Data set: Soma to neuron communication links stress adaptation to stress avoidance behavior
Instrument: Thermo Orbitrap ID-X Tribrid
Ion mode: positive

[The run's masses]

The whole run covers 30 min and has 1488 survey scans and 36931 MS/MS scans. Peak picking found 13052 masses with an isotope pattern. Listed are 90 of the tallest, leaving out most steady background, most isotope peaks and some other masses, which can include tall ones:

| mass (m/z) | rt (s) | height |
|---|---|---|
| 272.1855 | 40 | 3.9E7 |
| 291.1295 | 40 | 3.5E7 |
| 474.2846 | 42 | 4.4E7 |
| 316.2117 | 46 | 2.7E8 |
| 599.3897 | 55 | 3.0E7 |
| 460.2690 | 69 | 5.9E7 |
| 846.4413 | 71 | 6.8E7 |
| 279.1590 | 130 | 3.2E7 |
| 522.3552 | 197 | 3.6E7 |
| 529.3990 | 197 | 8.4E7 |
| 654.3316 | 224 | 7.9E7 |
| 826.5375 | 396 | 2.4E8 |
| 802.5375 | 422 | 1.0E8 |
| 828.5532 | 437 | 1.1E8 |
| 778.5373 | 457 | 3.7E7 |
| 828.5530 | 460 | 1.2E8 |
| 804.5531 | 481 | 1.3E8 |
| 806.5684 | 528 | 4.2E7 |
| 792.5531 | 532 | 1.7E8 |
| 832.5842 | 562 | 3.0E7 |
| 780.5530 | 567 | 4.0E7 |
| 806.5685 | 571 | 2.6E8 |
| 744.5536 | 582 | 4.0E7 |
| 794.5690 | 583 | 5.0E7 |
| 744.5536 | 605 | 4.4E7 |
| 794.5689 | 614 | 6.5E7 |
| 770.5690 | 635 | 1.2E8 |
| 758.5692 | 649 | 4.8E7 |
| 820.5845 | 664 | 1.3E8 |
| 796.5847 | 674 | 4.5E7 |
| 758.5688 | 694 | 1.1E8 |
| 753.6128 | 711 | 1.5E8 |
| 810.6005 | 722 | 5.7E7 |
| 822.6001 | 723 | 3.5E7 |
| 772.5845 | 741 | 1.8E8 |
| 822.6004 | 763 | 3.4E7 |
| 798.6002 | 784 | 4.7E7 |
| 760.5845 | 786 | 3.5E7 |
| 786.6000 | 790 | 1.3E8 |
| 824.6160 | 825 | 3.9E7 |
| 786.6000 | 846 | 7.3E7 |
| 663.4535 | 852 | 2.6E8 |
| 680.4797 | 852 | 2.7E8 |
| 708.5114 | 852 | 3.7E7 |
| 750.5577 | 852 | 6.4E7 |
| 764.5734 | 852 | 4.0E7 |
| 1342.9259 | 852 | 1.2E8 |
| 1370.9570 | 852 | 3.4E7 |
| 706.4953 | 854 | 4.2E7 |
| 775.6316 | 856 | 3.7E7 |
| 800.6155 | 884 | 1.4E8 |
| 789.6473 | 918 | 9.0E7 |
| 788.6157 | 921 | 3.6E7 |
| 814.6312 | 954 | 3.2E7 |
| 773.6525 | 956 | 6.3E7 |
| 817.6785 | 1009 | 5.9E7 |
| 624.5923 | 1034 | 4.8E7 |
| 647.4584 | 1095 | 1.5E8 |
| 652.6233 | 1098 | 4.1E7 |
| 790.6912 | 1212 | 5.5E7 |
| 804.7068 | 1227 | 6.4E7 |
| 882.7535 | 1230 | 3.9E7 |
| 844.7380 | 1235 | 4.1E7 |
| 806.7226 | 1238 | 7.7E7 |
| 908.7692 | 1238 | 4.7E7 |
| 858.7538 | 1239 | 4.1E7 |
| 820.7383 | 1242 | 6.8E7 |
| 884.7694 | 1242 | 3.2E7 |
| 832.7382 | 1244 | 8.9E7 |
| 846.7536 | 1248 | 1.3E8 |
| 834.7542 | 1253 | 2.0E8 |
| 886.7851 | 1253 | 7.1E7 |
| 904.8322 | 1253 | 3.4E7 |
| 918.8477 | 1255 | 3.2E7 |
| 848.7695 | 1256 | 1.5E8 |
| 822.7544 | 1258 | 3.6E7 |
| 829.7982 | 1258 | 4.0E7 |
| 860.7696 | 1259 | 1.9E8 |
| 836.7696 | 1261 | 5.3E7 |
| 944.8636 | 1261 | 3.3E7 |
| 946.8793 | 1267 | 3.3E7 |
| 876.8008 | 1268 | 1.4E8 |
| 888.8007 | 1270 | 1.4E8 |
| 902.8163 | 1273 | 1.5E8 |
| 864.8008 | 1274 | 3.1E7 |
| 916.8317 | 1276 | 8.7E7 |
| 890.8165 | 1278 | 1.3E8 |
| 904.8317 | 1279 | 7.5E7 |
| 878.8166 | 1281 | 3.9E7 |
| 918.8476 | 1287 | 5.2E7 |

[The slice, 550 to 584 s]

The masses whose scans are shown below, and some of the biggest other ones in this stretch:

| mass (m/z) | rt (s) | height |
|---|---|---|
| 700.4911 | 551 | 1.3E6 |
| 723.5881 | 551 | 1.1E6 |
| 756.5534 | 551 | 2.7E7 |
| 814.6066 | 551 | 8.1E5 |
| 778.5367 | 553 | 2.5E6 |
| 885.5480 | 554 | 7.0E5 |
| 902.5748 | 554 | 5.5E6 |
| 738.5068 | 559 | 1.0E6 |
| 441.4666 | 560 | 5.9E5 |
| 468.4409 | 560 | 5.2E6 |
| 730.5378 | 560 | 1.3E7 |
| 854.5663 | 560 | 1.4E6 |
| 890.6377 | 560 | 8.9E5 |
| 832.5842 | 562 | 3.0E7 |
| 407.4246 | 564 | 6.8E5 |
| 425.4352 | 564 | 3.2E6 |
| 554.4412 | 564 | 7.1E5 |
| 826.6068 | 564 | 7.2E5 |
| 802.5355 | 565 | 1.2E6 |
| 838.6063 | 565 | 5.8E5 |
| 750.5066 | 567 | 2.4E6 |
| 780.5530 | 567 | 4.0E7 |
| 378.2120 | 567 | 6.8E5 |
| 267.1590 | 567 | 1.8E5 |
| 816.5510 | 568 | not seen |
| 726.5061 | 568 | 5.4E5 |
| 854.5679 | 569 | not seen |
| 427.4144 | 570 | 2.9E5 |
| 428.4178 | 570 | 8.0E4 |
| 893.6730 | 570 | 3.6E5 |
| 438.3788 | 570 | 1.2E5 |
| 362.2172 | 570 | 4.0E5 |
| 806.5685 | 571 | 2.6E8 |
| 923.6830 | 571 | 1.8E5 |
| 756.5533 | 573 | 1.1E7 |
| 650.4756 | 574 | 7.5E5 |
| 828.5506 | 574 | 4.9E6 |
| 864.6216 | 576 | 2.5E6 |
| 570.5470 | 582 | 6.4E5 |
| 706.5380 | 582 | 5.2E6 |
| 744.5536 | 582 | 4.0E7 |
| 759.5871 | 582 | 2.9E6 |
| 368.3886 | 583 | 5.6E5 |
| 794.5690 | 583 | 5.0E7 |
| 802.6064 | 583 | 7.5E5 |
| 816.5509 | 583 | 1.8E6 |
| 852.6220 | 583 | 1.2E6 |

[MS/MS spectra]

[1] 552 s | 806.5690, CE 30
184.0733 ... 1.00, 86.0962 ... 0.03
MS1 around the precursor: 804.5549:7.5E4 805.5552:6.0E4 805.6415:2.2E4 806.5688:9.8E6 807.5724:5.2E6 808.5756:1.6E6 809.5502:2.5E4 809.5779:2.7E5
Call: [M+H]+ of PC 38:6, C46H80NO8P. Confidence 0.96.
Peak formulas, by exact mass: m/z 184.0733 C5H15NO4P+

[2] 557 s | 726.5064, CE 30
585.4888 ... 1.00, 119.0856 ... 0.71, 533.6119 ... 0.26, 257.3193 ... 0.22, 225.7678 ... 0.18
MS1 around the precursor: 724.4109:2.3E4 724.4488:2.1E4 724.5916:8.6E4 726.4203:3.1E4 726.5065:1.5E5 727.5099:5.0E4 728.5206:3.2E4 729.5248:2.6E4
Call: phosphatidylethanolamine; PE 35:4; C40H72NO8P; [M+H]+.
Peak formulas, by exact mass: m/z 119.0856 C9H11+

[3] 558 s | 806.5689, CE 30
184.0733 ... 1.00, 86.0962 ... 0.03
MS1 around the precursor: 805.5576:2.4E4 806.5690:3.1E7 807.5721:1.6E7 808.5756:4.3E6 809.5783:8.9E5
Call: [M+H]+ of PC 38:6, C46H80NO8P. Confidence 0.96.
Peak formulas, by exact mass: m/z 184.0733 C5H15NO4P+

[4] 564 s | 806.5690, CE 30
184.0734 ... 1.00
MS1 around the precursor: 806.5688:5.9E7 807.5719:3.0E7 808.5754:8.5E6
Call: [M+H]+ of PC 38:6, C46H80NO8P. Confidence 0.96.
Peak formulas, by exact mass: m/z 184.0734 C5H15NO4P+

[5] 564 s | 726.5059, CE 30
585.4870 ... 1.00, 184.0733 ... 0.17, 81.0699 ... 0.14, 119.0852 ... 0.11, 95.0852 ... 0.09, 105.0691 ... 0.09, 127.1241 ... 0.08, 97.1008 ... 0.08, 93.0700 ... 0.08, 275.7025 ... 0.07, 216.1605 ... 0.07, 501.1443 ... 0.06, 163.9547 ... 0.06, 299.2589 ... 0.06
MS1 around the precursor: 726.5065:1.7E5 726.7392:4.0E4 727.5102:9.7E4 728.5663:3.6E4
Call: Composition C40H73NO8P+; not identified further. Confidence 1.00. Class: Glycerophospholipids.
Peak formulas, by exact mass: m/z 81.0699 C6H9+ | m/z 93.0700 C7H9+ | m/z 95.0852 C7H11+ | m/z 97.1008 C7H13+ | m/z 105.0691 C8H9+ | m/z 119.0852 C9H11+ | m/z 184.0733 C5H15NO4P+ | m/z 585.4870 C38H65O4+

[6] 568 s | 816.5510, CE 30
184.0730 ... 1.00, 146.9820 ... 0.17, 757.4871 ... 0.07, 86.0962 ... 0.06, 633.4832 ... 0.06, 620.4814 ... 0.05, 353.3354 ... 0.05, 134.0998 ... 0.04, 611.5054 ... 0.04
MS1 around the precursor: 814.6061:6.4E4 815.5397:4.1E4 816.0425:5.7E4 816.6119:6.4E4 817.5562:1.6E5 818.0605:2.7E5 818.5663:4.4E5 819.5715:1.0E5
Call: Composition C45H80NNaO8P+; not identified further. Confidence 0.98. Class: Glycerophospholipids. This ion alone may not settle the call.
Peak formulas, by exact mass: m/z 86.0962 C5H12N+ | m/z 146.9820 C2H5NaO4P+

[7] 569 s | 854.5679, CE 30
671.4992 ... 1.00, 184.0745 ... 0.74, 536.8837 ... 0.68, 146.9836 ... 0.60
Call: [M+Na]+ of PC 40:7, C48H82NO8P. This ion alone may not settle the call. Confidence 0.92.
Peak formulas, by exact mass: m/z 146.9836 C4H4O4P+

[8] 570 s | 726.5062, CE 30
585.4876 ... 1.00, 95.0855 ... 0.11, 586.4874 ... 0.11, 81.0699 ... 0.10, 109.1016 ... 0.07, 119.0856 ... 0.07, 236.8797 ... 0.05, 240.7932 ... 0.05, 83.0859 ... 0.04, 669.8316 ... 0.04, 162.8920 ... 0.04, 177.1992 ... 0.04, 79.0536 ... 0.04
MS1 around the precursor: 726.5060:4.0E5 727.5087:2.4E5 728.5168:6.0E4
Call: Level 3: PE 35:4 | C40H72NO8P | [M+H]+. Only the total of carbons and double bonds is known.
Peak formulas, by exact mass: m/z 81.0699 C6H9+ | m/z 83.0859 C6H11+ | m/z 95.0855 C7H11+ | m/z 109.1016 C8H13+ | m/z 119.0856 C9H11+ | m/z 585.4876 C38H65O4+

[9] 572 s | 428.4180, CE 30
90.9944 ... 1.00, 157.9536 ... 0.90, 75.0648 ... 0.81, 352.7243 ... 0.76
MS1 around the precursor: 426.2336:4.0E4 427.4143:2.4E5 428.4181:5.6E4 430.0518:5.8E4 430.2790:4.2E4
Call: Best ion formula, uncertain: C27H55O3+. What was isolated is the M+1 isotope of that ion.

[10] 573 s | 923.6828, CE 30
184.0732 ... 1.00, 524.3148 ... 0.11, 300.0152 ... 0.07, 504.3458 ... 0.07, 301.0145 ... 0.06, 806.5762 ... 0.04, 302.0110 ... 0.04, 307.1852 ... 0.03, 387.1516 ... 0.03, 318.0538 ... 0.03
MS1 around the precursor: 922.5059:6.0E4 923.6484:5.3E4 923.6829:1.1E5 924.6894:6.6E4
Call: Tentatively the lipid PC 44:6;O (C52H92NO9P, [M+NH4]+). Confidence 0.63.
Peak formulas, by exact mass: m/z 184.0732 C5H15NO4P+ | m/z 504.3458 C33H46NO3+

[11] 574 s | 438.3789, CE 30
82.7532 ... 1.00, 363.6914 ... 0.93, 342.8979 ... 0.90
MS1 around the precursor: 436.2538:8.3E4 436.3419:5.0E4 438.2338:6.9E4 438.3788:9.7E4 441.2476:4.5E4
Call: Best ion formula, uncertain: C23H52NO6+. This scan alone may not settle the call. Some main peaks are unassigned, so the spectrum may be mixed.

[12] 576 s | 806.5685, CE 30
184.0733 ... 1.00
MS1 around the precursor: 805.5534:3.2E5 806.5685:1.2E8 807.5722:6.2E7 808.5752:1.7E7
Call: [M+H]+ of PC 38:6, C46H80NO8P. Confidence 0.96.
Peak formulas, by exact mass: m/z 184.0733 C5H15NO4P+

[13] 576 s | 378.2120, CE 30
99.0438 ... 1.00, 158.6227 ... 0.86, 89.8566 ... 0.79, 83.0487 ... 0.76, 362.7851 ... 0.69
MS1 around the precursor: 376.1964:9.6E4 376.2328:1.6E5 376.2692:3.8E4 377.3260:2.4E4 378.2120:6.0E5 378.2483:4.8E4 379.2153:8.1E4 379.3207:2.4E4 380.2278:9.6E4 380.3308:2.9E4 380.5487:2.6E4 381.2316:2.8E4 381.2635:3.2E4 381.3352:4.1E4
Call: Best ion formula, uncertain: C17H32NO8+. Some main peaks are unassigned, so the spectrum may be mixed.

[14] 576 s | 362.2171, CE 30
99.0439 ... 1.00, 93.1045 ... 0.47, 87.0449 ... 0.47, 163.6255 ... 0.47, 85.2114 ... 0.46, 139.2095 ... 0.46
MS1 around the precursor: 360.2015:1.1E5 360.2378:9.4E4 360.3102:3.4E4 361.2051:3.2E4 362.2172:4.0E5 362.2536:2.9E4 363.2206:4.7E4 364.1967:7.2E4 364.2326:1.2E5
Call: Best ion formula, uncertain: C17H32NO7+. This scan alone may not settle the call. Some main peaks are unassigned, so the spectrum may be mixed.

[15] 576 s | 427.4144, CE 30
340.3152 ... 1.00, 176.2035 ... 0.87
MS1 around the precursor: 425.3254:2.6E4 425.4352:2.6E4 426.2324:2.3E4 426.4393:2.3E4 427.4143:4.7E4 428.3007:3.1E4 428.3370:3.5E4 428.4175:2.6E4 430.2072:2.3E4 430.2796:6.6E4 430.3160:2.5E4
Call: Best ion formula, uncertain: C27H55O3+. This scan alone may not settle the call. Some main peaks are unassigned, so the spectrum may be mixed.

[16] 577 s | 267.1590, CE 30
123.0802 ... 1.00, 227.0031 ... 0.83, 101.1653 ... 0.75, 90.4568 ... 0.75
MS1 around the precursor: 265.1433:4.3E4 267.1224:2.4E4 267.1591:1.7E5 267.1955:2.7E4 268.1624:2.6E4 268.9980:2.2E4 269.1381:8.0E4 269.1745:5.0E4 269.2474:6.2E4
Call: Best ion formula, uncertain: C15H23O4+. This scan alone may not settle the call. Some main peaks are unassigned, so the spectrum may be mixed.

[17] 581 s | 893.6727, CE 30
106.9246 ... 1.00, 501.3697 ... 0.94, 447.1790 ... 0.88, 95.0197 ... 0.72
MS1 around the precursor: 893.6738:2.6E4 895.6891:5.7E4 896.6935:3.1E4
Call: Best ion formula, uncertain: C51H94N2O8P+. This scan alone may not settle the call.

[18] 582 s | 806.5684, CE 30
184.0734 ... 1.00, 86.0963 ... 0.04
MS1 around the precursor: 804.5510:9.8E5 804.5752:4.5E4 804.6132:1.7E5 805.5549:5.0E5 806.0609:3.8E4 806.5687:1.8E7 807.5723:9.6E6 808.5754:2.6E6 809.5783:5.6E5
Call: [M+H]+ of PC 38:6, C46H80NO8P. Confidence 0.96.
Peak formulas, by exact mass: m/z 184.0734 C5H15NO4P+

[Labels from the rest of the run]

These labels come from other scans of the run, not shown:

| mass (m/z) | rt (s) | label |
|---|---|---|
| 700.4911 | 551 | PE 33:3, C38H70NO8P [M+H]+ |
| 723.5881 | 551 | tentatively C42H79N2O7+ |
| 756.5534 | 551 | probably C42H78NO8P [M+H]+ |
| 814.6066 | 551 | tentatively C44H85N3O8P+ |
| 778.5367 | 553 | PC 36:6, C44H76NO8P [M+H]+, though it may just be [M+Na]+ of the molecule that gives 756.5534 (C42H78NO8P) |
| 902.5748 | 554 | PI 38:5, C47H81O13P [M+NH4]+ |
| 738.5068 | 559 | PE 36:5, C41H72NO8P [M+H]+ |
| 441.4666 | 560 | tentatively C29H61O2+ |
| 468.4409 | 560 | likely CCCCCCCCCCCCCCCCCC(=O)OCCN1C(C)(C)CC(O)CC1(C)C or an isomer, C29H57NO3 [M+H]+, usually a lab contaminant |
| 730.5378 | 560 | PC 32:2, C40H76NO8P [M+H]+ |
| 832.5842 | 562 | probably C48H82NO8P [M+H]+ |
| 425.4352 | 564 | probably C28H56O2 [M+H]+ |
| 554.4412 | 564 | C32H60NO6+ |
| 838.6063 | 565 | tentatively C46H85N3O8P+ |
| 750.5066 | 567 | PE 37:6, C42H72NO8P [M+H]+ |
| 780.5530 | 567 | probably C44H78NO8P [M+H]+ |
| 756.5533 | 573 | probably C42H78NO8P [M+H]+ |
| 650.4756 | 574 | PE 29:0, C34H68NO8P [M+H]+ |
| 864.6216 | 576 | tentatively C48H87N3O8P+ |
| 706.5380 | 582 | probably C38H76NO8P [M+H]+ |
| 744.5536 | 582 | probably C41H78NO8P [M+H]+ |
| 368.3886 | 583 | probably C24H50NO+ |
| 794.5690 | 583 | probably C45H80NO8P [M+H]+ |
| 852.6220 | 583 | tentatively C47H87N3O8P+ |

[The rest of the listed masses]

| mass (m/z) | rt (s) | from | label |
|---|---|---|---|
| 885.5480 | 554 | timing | probably [M+H]+ of the molecule that gives 902.5748 (PI 38:5) |
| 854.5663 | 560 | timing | probably [M+Na]+ of the molecule that gives 832.5842 (C48H82NO8P) |
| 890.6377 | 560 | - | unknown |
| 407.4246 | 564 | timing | probably [M+H-H2O]+ of the molecule that gives 425.4352 (C28H56O2) |
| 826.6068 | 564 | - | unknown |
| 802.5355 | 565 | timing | probably [M+Na]+ of the molecule that gives 780.5530 (C44H78NO8P) |
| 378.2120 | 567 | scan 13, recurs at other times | tentatively C17H32NO8+ (the spectrum may be mixed) (perhaps background, or a peak's tail) |
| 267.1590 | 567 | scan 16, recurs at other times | tentatively C15H23O4+ (the spectrum may be mixed) (perhaps background, or a peak's tail) |
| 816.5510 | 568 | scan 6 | probably C45H80NNaO8P+ (not in the survey scan, so doubtful) |
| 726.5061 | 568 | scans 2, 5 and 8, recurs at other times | PE 35:4, C40H72NO8P [M+H]+ (perhaps background, or a peak's tail) |
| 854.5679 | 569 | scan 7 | likely PC 40:7, C48H82NO8P [M+Na]+ (not in the survey scan, so doubtful) |
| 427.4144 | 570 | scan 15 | tentatively C27H55O3+ (the spectrum may be mixed) |
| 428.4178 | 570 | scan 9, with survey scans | probably an isotope peak of 427.4144 |
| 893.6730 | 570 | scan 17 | tentatively C51H94N2O8P+ |
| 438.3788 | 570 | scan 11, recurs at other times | tentatively C23H52NO6+ (the spectrum may be mixed) (perhaps background, or a peak's tail) |
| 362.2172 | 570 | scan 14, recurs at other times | tentatively C17H32NO7+ (the spectrum may be mixed) (perhaps background, or a peak's tail) |
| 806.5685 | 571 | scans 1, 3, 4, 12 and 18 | PC 38:6, C46H80NO8P [M+H]+ |
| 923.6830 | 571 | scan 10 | tentatively PC 44:6;O, C52H92NO9P [M+NH4]+ |
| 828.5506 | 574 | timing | probably [M+Na]+ of the molecule that gives 806.5685 (PC 38:6) |
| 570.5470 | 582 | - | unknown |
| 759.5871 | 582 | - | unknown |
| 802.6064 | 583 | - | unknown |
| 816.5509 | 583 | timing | probably [M+Na]+ of the molecule that gives 794.5690 (C45H80NO8P) |

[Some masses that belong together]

- At 554 s, 2 masses probably come from one molecule, PI 38:5 (C47H81O13P): 902.5748 [M+NH4]+ and 885.5480 [M+H]+.
- At 562 s, 2 masses probably come from one molecule, C48H82NO8P: 832.5842 [M+H]+ and 854.5663 [M+Na]+.
- At 564 s, 2 masses probably come from one molecule, C28H56O2: 425.4352 [M+H]+ and 407.4246 [M+H-H2O]+.
- At 567 s, 2 masses probably come from one molecule, C44H78NO8P: 780.5530 [M+H]+ and 802.5355 [M+Na]+.
- At 571 s, 2 masses probably come from one molecule, PC 38:6 (C46H80NO8P): 806.5685 [M+H]+ and 828.5506 [M+Na]+.
- At 583 s, 2 masses probably come from one molecule, C45H80NO8P: 794.5690 [M+H]+ and 816.5509 [M+Na]+.